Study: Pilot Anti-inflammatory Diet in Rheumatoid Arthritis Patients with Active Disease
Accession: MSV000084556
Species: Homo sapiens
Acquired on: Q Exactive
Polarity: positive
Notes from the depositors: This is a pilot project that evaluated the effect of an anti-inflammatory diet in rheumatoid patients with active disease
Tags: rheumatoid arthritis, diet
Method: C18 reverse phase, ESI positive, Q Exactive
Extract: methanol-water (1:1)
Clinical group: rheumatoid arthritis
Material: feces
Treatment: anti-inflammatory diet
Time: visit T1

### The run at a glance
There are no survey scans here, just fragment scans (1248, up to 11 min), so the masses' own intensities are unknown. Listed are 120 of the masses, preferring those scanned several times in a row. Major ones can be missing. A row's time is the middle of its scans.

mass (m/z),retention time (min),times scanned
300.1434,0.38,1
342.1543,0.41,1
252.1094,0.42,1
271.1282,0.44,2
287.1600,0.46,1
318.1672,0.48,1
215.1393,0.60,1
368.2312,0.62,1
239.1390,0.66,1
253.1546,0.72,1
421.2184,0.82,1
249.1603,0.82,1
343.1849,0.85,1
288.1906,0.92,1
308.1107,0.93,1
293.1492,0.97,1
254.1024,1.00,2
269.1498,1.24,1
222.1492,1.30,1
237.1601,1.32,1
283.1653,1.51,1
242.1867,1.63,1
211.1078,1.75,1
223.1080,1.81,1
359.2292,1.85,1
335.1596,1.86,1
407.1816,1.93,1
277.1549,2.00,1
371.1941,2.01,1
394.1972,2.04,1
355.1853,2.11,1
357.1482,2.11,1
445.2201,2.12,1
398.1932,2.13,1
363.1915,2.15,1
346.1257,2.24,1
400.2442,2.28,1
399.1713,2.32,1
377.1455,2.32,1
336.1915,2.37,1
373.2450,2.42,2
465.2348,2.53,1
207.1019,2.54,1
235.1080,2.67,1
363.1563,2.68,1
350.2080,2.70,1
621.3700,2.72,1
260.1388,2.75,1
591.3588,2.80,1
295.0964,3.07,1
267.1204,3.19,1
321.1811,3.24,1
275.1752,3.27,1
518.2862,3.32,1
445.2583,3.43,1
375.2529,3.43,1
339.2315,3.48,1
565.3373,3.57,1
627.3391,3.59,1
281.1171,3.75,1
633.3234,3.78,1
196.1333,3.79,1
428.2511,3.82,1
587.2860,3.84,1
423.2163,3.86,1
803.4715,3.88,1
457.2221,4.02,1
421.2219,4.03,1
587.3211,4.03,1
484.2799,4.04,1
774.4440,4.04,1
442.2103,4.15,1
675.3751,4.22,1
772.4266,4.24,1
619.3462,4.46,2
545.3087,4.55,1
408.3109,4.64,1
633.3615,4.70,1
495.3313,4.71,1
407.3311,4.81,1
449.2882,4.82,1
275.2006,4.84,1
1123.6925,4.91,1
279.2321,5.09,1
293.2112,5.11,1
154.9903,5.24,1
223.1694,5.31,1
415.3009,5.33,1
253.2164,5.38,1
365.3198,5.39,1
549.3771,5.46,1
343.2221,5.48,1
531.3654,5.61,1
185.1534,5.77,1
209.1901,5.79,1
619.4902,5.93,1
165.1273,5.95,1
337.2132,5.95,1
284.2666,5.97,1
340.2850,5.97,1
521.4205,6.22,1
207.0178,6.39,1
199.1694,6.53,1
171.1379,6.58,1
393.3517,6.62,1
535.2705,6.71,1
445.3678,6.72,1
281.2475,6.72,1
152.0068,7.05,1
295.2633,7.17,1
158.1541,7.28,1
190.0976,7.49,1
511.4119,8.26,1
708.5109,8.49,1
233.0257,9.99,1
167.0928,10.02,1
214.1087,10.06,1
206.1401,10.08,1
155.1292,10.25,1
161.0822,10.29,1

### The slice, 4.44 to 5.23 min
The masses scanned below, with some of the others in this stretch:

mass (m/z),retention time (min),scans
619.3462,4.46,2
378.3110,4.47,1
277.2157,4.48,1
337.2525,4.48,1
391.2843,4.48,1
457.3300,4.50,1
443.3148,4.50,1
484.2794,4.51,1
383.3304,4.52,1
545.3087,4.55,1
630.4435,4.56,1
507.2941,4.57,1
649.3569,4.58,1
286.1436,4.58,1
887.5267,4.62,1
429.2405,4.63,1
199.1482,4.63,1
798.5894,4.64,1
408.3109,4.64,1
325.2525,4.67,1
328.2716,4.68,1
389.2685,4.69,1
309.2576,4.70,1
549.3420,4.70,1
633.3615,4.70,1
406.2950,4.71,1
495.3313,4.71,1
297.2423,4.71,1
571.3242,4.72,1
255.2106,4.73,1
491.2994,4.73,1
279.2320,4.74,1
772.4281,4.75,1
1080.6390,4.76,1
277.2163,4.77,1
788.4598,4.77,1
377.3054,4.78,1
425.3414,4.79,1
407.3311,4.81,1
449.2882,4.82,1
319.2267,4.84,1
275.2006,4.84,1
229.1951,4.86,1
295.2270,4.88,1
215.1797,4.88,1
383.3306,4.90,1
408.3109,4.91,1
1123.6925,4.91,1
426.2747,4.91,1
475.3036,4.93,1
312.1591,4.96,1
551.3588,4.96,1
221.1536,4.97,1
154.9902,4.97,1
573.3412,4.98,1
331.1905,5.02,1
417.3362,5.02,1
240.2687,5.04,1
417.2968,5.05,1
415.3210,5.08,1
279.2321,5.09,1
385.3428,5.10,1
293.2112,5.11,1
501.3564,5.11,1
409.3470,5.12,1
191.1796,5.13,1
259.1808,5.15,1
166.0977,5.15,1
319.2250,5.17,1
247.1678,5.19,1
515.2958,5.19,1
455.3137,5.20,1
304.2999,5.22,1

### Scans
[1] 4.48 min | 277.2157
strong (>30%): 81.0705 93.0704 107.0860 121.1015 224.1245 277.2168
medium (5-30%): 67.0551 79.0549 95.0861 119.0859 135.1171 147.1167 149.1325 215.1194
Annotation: Composition C18H29O2+; not identified further. Estimated probability 1.00.
Fragment ions: 67.0551 = C5H7+; 79.0549 = C6H7+; 81.0705 = C6H9+; 93.0704 = C7H9+; 95.0861 = C7H11+; 107.0860 = C8H11+; 119.0859 = C9H11+; 121.1015 = C9H13+; 135.1171 = C10H15+; 147.1167 = C11H15+; 149.1325 = C11H17+; 277.2168 = C18H29O2+ (precursor)

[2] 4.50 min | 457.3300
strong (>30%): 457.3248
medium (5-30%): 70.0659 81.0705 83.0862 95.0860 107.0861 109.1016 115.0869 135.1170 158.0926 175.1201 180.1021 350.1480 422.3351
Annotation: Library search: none. Formula: undetermined. Small ions: 158.0926 C6H12N3O2+, 135.1170 C10H15+, 115.0869 C5H11N2O+, 109.1016 C8H13+, 107.0861 C8H11+, 95.0860 C7H11+, 83.0862 C6H11+, 81.0705 C6H9+, 70.0659 C4H8N+.

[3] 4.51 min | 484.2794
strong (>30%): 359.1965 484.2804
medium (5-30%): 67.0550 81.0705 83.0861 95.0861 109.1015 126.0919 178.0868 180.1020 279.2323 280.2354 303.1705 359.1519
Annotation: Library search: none. Formula: undetermined. Small ions: 126.0919 C7H12NO+, 109.1015 C8H13+, 95.0861 C7H11+, 83.0861 C6H11+, 81.0705 C6H9+, 67.0550 C5H7+.

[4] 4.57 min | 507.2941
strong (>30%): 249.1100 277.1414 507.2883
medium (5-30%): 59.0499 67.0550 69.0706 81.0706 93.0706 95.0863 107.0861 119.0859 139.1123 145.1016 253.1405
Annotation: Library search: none. Formula: undetermined. Small ions: 145.1016 C11H13+, 139.1123 C9H15O+, 119.0859 C9H11+, 107.0861 C8H11+, 95.0863 C7H11+, 93.0706 C7H9+, 81.0706 C6H9+, 69.0706 C5H9+, 67.0550 C5H7+, 59.0499 C3H7O+.

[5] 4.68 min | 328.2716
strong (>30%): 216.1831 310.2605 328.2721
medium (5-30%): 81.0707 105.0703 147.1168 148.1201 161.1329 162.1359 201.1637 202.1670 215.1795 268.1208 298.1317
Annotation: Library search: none. Formula: undetermined. Small ions: 161.1329 C12H17+, 147.1168 C11H15+, 105.0703 C8H9+, 81.0707 C6H9+.

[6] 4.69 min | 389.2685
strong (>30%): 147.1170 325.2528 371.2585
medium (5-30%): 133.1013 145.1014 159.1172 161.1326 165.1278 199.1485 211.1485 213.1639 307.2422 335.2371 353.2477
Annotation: Composition C24H37O4+; not identified further. Estimated probability 1.00.
Fragment ions: 133.1013 = C10H13+; 145.1014 = C11H13+; 147.1170 = C11H15+; 159.1172 = C12H15+; 161.1326 = C12H17+; 165.1278 = C11H17O+; 199.1485 = C15H19+; 211.1485 = C16H19+; 213.1639 = C16H21+; 307.2422 = C23H31+; 325.2528 = C23H33O+ (CH2O2 + H2O lost); 335.2371 = C24H31O+ (3 H2O lost); 353.2477 = C24H33O2+ (2 H2O lost); 371.2585 = C24H35O3+ (H2O lost)

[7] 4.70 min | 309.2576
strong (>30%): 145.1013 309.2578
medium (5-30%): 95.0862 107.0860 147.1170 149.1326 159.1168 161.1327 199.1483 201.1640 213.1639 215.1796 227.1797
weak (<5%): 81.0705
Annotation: Composition C23H33+; not identified further. May be an in-source fragment. Estimated probability 0.98.
Fragment ions: 81.0705 = C6H9+; 95.0862 = C7H11+; 107.0860 = C8H11+; 145.1013 = C11H13+; 147.1170 = C11H15+; 149.1326 = C11H17+; 159.1168 = C12H15+; 161.1327 = C12H17+; 199.1483 = C15H19+; 201.1640 = C15H21+; 213.1639 = C16H21+ (C7H12 lost); 215.1796 = C16H23+ (C7H10 lost); 227.1797 = C17H23+ (C6H10 lost); 309.2578 = C23H33+ (precursor)

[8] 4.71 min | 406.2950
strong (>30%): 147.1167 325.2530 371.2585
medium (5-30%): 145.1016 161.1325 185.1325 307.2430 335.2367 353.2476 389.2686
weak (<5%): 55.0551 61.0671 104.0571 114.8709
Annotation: Likely 3,12-Diketocholanic acid, CC(CCC(=O)O)C1CCC2C3CCC4CC(=O)CCC4(C)C3CC(=O)C12C (C24H36O4, [M+NH4]+). Estimated probability 0.72. Class: Steroids and steroid derivatives.
Possible structures for C24H36O4 [M+NH4]+ (probability): 3,12-Diketocholanic acid, CC(CCC(=O)O)C1CCC2C3CCC4CC(=O)CCC4(C)C3CC(=O)C12C: 0.72; 3,7-Diketocholanic acid, CC(CCC(=O)O)C1CCC2C3C(=O)CC4CC(=O)CCC4(C)C3CCC12C: 0.05; other: 0.23
Fragment ions: 55.0551 = C4H7+; 145.1016 = C11H13+; 147.1167 = C11H15+; 161.1325 = C12H17+; 185.1325 = C14H17+; 307.2430 = C23H31+; 325.2530 = C23H33O+; 353.2476 = C24H33O2+ (2 H2O + NH3 lost); 371.2585 = C24H35O3+ (H2O + NH3 lost); 389.2686 = C24H37O4+ (NH3 lost)

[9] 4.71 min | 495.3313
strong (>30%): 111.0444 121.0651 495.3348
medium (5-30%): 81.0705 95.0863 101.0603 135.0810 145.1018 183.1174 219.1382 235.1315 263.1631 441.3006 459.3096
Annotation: Best ion formula, uncertain: C28H47O7+. Estimated probability 0.88.
Fragment ions: 81.0705 = C6H9+; 95.0863 = C7H11+; 101.0603 = C5H9O2+; 111.0444 = C6H7O2+; 121.0651 = C8H9O+; 135.0810 = C9H11O+; 145.1018 = C11H13+; 183.1174 = C14H15+; 219.1382 = C14H19O2+; 441.3006 = C28H41O4+ (3 H2O lost); 495.3348 = C28H47O7+ (precursor)

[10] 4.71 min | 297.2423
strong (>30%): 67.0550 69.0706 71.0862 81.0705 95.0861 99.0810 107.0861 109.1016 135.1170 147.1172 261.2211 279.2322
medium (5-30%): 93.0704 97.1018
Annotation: Composition C18H33O3+; not identified further. Estimated probability 1.00.
Fragment ions: 67.0550 = C5H7+; 69.0706 = C5H9+; 71.0862 = C5H11+; 81.0705 = C6H9+; 93.0704 = C7H9+; 95.0861 = C7H11+; 97.1018 = C7H13+; 99.0810 = C6H11O+; 107.0861 = C8H11+; 109.1016 = C8H13+; 135.1170 = C10H15+; 147.1172 = C11H15+; 279.2322 = C18H31O2+ (H2O lost)

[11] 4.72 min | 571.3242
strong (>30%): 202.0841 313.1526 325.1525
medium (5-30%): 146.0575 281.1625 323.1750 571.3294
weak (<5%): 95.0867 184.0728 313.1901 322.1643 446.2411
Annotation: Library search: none. Formula: undetermined.

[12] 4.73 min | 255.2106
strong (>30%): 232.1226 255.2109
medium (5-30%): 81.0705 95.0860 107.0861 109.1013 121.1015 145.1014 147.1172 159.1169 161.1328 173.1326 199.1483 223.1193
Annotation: Best ion formula, uncertain: C19H27+. May be an in-source fragment. Estimated probability 0.78.
Fragment ions: 81.0705 = C6H9+; 95.0860 = C7H11+; 107.0861 = C8H11+; 109.1013 = C8H13+; 121.1015 = C9H13+; 145.1014 = C11H13+; 147.1172 = C11H15+; 159.1169 = C12H15+ (C7H12 lost); 161.1328 = C12H17+ (C7H10 lost); 173.1326 = C13H17+ (C6H10 lost); 199.1483 = C15H19+ (C4H8 lost); 255.2109 = C19H27+ (precursor)

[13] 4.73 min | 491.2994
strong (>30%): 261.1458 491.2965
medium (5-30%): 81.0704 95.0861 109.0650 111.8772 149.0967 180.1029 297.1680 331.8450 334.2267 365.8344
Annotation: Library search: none. Formula: undetermined. Small ions: 149.0967 C10H13O+, 109.0650 C7H9O+, 95.0861 C7H11+, 81.0704 C6H9+.

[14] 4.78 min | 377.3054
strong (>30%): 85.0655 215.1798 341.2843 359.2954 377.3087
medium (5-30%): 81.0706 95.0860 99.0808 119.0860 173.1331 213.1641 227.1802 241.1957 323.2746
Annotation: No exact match. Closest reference: cholic acid, CC(CCC(=O)O)C1CCC2C3C(O)CC4CC(O)CCC4(C)C3CC(O)C12C ([M+H-H2O]+ 391.2843), shifted by -13.9793 (+H2 -O). (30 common, 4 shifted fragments) That gives C24H41O3+. The scaffold is a hypothesis.
Fragment ions: 81.0706 = C6H9+; 85.0655 = C5H9O+; 95.0860 = C7H11+; 119.0860 = C9H11+; 173.1331 = C13H17+; 215.1798 = C16H23+; 323.2746 = C24H35+ (3 H2O lost); 341.2843 = C24H37O+ (2 H2O lost); 359.2954 = C24H39O2+ (H2O lost); 377.3087 = C24H41O3+ (precursor)

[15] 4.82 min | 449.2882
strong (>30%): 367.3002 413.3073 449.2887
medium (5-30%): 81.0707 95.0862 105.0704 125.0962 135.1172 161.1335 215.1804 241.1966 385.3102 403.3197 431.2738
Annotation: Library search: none. Formula: undetermined. Small ions: 161.1335 C12H17+, 135.1172 C10H15+, 125.0962 C8H13O+, 105.0704 C8H9+, 95.0862 C7H11+, 81.0707 C6H9+.

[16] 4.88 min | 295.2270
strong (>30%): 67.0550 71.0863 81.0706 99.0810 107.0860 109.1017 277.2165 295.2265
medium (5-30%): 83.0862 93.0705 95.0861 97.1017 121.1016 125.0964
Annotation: Composition C18H31O3+; not identified further. Estimated probability 1.00.
Fragment ions: 67.0550 = C5H7+; 71.0863 = C5H11+; 81.0706 = C6H9+; 83.0862 = C6H11+; 93.0705 = C7H9+; 95.0861 = C7H11+; 97.1017 = C7H13+; 99.0810 = C6H11O+; 107.0860 = C8H11+; 109.1017 = C8H13+; 121.1016 = C9H13+; 125.0964 = C8H13O+; 277.2165 = C18H29O2+ (H2O lost); 295.2265 = C18H31O3+ (precursor)

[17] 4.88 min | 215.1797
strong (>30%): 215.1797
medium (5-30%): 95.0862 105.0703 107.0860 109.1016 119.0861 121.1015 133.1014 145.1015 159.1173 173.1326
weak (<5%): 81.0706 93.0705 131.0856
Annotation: Composition C16H23+; not identified further. Estimated probability 1.00.
Fragment ions: 81.0706 = C6H9+; 93.0705 = C7H9+; 95.0862 = C7H11+; 105.0703 = C8H9+; 107.0860 = C8H11+; 109.1016 = C8H13+; 119.0861 = C9H11+ (C7H12 lost); 121.1015 = C9H13+ (C7H10 lost); 131.0856 = C10H11+ (C6H12 lost); 133.1014 = C10H13+ (C6H10 lost); 145.1015 = C11H13+ (C5H10 lost); 159.1173 = C12H15+ (C4H8 lost); 173.1326 = C13H17+ (C3H6 lost); 215.1797 = C16H23+ (precursor)

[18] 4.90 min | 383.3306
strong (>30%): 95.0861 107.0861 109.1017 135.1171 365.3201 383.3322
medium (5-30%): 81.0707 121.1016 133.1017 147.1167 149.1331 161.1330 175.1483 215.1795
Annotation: Composition C27H43O+; not identified further. Estimated probability 1.00.
Fragment ions: 81.0707 = C6H9+; 95.0861 = C7H11+; 107.0861 = C8H11+; 109.1017 = C8H13+; 121.1016 = C9H13+; 133.1017 = C10H13+; 135.1171 = C10H15+; 147.1167 = C11H15+; 149.1331 = C11H17+; 161.1330 = C12H17+; 175.1483 = C13H19+; 215.1795 = C16H23+; 383.3322 = C27H43O+ (precursor)

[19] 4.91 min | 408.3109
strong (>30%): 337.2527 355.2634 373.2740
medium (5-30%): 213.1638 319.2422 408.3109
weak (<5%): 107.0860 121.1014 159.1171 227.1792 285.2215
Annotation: Composition C24H42NO4+; not identified further. Estimated probability 1.00. Class: Steroids and steroid derivatives.
Fragment ions: 159.1171 = C12H15+; 213.1638 = C16H21+; 319.2422 = C24H31+; 337.2527 = C24H33O+; 355.2634 = C24H35O2+ (2 H2O + NH3 lost); 373.2740 = C24H37O3+ (H2O + NH3 lost); 408.3109 = C24H42NO4+ (precursor)

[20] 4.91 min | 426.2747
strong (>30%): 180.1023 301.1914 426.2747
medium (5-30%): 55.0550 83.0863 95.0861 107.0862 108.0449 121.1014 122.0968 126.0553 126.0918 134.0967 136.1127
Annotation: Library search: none. Formula candidates: C25H36N3O3+, score 0.48. Small ions: 136.1127 C9H14N+, 134.0967 C9H12N+, 126.0918 C7H12NO+, 126.0553 C6H8NO2+, 122.0968 C8H12N+, 121.1014 C9H13+, 108.0449 C6H6NO+, 107.0862 C8H11+, 95.0861 C7H11+, 83.0863 C6H11+, 55.0550 C4H7+.

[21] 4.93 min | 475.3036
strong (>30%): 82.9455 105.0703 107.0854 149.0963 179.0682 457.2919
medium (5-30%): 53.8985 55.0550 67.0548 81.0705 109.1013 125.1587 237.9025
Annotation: Best ion formula, uncertain: C26H44NaO6+. Estimated probability 0.73.
Fragment ions: 55.0550 = C4H7+; 67.0548 = C5H7+; 81.0705 = C6H9+; 105.0703 = C8H9+; 107.0854 = C8H11+; 109.1013 = C8H13+; 149.0963 = C10H13O+; 179.0682 = C8H12NaO3+

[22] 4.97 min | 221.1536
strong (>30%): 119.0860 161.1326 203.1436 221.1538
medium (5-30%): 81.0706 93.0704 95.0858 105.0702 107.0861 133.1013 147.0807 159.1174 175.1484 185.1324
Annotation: Composition C14H21O2+; not identified further. Estimated probability 1.00.
Fragment ions: 81.0706 = C6H9+; 93.0704 = C7H9+; 95.0858 = C7H11+; 105.0702 = C8H9+; 107.0861 = C8H11+; 119.0860 = C9H11+; 133.1013 = C10H13+ (C4H8O2 lost); 147.0807 = C10H11O+ (C4H10O lost); 159.1174 = C12H15+ (C2H6O2 lost); 161.1326 = C12H17+ (C2H4O2 lost); 175.1484 = C13H19+ (CH2O2 lost); 185.1324 = C14H17+ (2 H2O lost); 203.1436 = C14H19O+ (H2O lost); 221.1538 = C14H21O2+ (precursor)

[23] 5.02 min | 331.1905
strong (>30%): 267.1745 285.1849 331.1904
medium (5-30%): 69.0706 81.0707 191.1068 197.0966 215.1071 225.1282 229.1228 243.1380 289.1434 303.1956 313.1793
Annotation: Neutral formula C20H26O4 ([M+H]+); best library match carnosol, SMILES CC(C)c1cc2c(c(O)c1O)C13CCCC(C)(C)C1CC2OC3=O.
Fragment ions: 191.1068 = C12H15O2+; 197.0966 = C14H13O+; 215.1071 = C14H15O2+; 225.1282 = C16H17O+; 229.1228 = C15H17O2+; 243.1380 = C16H19O2+ (C4H8O2 lost); 267.1745 = C19H23O+ (CH2O2 + H2O lost); 285.1849 = C19H25O2+ (CH2O2 lost); 303.1956 = C19H27O3+ (CO lost); 331.1904 = C20H27O4+ (precursor)

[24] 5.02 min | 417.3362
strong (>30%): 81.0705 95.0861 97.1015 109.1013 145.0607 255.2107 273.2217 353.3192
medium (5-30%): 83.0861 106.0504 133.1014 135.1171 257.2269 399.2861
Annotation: Composition C27H45O3+; not identified further. Estimated probability 1.00. Class: Steroids and steroid derivatives.
Possible structures for C27H44O3 [M+H]+ (probability): CC(C=O)CCC1OC2CC3C4CCC5CC(O)CCC5(C)C4CCC3(C)C2C1C: 0.06; CC(C)CC=CC(C(=O)O)C1CCC2C3CCC4CC(O)CCC4(C)C3CCC12C (in silico): 0.04; other: 0.90
Fragment ions: 81.0705 = C6H9+; 83.0861 = C6H11+; 95.0861 = C7H11+; 97.1015 = C7H13+; 109.1013 = C8H13+; 133.1014 = C10H13+; 135.1171 = C10H15+; 255.2107 = C19H27+; 257.2269 = C19H29+; 273.2217 = C19H29O+

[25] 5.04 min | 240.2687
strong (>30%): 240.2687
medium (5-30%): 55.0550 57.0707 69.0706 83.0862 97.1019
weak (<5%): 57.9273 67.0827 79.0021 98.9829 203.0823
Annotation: Composition C16H34N+; not identified further. Estimated probability 1.00.
Fragment ions: 55.0550 = C4H7+; 57.0707 = C4H9+; 69.0706 = C5H9+; 83.0862 = C6H11+; 97.1019 = C7H13+; 240.2687 = C16H34N+ (precursor)

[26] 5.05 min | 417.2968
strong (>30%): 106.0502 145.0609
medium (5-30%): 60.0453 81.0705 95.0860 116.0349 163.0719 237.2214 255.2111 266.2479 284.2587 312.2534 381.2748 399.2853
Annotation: Likely formula C21H40N2O6 ([M+H]+, ion C21H41N2O6+). Estimated probability 0.97.
Possible structures for C21H40N2O6 [M+H]+ (probability): CCCCCCCCCCCCCC(O)CC(=O)NCC(=O)NC(CO)C(=O)O (in silico): 0.15; CC(C)CCCCCCCCCCC(O)CC(=O)NCC(=O)NC(CO)C(=O)O (in silico): 0.06; other: 0.79
Fragment ions: 60.0453 = C2H6NO+; 81.0705 = C6H9+; 95.0860 = C7H11+; 106.0502 = C3H8NO3+; 116.0349 = C4H6NO3+; 145.0609 = C5H9N2O3+; 163.0719 = C5H11N2O4+; 237.2214 = C16H29O+; 255.2111 = C19H27+; 266.2479 = C17H32NO+; 284.2587 = C17H34NO2+; 312.2534 = C18H34NO3+; 381.2748 = C21H37N2O4+ (2 H2O lost); 399.2853 = C21H39N2O5+ (H2O lost)

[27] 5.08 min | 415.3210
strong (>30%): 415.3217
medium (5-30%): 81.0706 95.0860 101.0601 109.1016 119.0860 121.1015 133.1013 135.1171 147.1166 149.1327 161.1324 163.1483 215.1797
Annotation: Composition C27H43O3+; not identified further. Estimated probability 1.00.
Fragment ions: 81.0706 = C6H9+; 95.0860 = C7H11+; 101.0601 = C5H9O2+; 109.1016 = C8H13+; 119.0860 = C9H11+; 121.1015 = C9H13+; 133.1013 = C10H13+; 135.1171 = C10H15+; 147.1166 = C11H15+; 149.1327 = C11H17+; 161.1324 = C12H17+; 163.1483 = C12H19+; 215.1797 = C16H23+; 415.3217 = C27H43O3+ (precursor)

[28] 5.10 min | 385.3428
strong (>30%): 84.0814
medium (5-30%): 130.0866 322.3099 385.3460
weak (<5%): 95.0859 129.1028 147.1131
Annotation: Likely formula C22H44N2O3 ([M+H]+, ion C22H45N2O3+). Estimated probability 0.98. Class: Carboxylic acids and derivatives.
Possible structures for C22H44N2O3 [M+H]+ (probability): 2-amino-6-(hexadecanoylamino)hexanoic acid, CCCCCCCCCCCCCCCC(=O)NCCCCC(N)C(=O)O: 0.18; Lys-C16:0, CCCCCCCCCCCCCCCC(=O)NC(CCCCN)C(=O)O: 0.12; other: 0.70
Fragment ions: 84.0814 = C5H10N+; 130.0866 = C6H12NO2+; 385.3460 = C22H45N2O3+ (precursor)

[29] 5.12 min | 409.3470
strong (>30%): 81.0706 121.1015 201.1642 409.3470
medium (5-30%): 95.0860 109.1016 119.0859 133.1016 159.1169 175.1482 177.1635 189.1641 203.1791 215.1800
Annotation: Composition C29H45O+; not identified further. Estimated probability 1.00.
Fragment ions: 81.0706 = C6H9+; 95.0860 = C7H11+; 109.1016 = C8H13+; 119.0859 = C9H11+; 121.1015 = C9H13+; 133.1016 = C10H13+; 159.1169 = C12H15+; 175.1482 = C13H19+; 177.1635 = C13H21+; 189.1641 = C14H21+; 201.1642 = C15H21+; 215.1800 = C16H23+; 409.3470 = C29H45O+ (precursor)

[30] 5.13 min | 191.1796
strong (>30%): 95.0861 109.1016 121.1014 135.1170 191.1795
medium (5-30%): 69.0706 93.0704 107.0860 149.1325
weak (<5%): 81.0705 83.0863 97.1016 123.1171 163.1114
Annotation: Composition C14H23+; not identified further. Estimated probability 1.00.
Fragment ions: 69.0706 = C5H9+; 81.0705 = C6H9+; 83.0863 = C6H11+; 93.0704 = C7H9+ (C7H14 lost); 95.0861 = C7H11+ (C7H12 lost); 97.1016 = C7H13+ (C7H10 lost); 107.0860 = C8H11+ (C6H12 lost); 109.1016 = C8H13+ (C6H10 lost); 121.1014 = C9H13+ (C5H10 lost); 123.1171 = C9H15+ (C5H8 lost); 135.1170 = C10H15+ (C4H8 lost); 149.1325 = C11H17+ (C3H6 lost); 191.1795 = C14H23+ (precursor)

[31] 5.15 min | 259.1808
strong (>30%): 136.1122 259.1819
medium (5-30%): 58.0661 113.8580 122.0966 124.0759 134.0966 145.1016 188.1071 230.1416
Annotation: Composition C16H23N2O+; not identified further. Estimated probability 0.99.
Fragment ions: 58.0661 = C3H8N+; 122.0966 = C8H12N+; 124.0759 = C7H10NO+; 134.0966 = C9H12N+; 136.1122 = C9H14N+; 145.1016 = C11H13+; 188.1071 = C12H14NO+ (C4H9N lost); 230.1416 = C14H18N2O+•; 259.1819 = C16H23N2O+ (precursor)

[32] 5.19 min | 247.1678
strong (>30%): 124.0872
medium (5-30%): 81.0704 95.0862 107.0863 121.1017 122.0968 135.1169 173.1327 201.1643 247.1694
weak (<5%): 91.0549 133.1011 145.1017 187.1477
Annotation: Best ion formula, uncertain: C16H23O2+.

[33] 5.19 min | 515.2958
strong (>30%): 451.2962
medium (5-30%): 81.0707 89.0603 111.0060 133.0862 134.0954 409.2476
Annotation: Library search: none. Formula: undetermined. Small ions: 133.0862 C6H13O3+, 89.0603 C4H9O2+, 81.0707 C6H9+.

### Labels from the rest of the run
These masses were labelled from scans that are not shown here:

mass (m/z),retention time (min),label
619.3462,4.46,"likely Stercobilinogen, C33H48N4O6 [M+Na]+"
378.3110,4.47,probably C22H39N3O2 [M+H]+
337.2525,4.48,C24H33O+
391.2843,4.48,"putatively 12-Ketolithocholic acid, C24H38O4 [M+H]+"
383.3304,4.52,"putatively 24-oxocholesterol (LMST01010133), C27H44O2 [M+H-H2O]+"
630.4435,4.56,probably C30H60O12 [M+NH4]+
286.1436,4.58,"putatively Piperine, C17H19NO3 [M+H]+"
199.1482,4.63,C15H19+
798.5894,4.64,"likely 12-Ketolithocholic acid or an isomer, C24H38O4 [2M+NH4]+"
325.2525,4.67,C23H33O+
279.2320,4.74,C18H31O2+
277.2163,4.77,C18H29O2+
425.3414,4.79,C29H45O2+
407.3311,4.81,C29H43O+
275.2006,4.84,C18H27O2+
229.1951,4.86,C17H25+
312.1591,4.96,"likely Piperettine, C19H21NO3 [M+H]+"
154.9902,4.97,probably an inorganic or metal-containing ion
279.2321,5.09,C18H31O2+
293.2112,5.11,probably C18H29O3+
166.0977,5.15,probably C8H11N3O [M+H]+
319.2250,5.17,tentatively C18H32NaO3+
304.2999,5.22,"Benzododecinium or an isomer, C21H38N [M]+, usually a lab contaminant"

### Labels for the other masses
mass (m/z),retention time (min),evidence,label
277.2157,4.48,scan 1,C18H29O2+
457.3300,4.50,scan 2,unknown
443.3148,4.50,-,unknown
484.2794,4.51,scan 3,unknown
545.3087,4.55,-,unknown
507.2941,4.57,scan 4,unknown
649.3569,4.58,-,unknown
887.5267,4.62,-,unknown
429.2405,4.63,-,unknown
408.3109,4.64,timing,probably [M+NH4]+ of the molecule that gives 798.5894 (likely 12-Ketolithocholic acid or an isomer)
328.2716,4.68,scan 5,unknown
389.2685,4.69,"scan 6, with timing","probably [M+H]+ of the molecule that gives 406.2950 (likely 3,12-Diketocholanic acid)"
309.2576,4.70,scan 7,probably C23H33+
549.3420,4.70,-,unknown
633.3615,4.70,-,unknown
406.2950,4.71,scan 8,"likely 3,12-Diketocholanic acid, C24H36O4 [M+NH4]+"
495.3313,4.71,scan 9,tentatively C28H47O7+
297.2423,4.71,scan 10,C18H33O3+
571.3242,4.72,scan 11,unknown
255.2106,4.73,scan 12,tentatively C19H27+
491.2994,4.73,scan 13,unknown
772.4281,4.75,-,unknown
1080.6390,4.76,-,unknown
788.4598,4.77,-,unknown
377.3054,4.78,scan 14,C24H41O3+
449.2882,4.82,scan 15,unknown
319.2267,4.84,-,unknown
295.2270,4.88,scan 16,C18H31O3+
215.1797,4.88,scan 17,C16H23+
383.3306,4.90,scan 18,C27H43O+
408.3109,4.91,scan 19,C24H42NO4+
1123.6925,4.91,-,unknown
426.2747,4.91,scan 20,unknown
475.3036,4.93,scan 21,tentatively C26H44NaO6+
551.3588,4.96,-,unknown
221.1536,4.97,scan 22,C14H21O2+
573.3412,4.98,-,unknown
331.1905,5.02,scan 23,"putatively carnosol, C20H26O4 [M+H]+"
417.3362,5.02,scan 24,C27H45O3+
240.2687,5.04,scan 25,C16H34N+
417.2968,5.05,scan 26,probably C21H40N2O6 [M+H]+
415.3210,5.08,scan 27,C27H43O3+
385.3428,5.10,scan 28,probably C22H44N2O3 [M+H]+
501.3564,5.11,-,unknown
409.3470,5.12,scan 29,C29H45O+
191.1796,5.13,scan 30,C14H23+
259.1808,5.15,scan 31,C16H23N2O+
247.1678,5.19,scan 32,tentatively C16H23O2+
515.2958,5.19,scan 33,unknown
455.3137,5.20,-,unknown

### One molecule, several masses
- At 4.64 min, 2 masses probably come from one molecule, likely 12-Ketolithocholic acid or an isomer (C24H38O4): 798.5894 [2M+NH4]+ and 408.3109 [M+NH4]+.
- At 4.71 min, 2 masses probably come from one molecule, likely 3,12-Diketocholanic acid (C24H36O4): 406.2950 [M+NH4]+ and 389.2685 [M+H]+.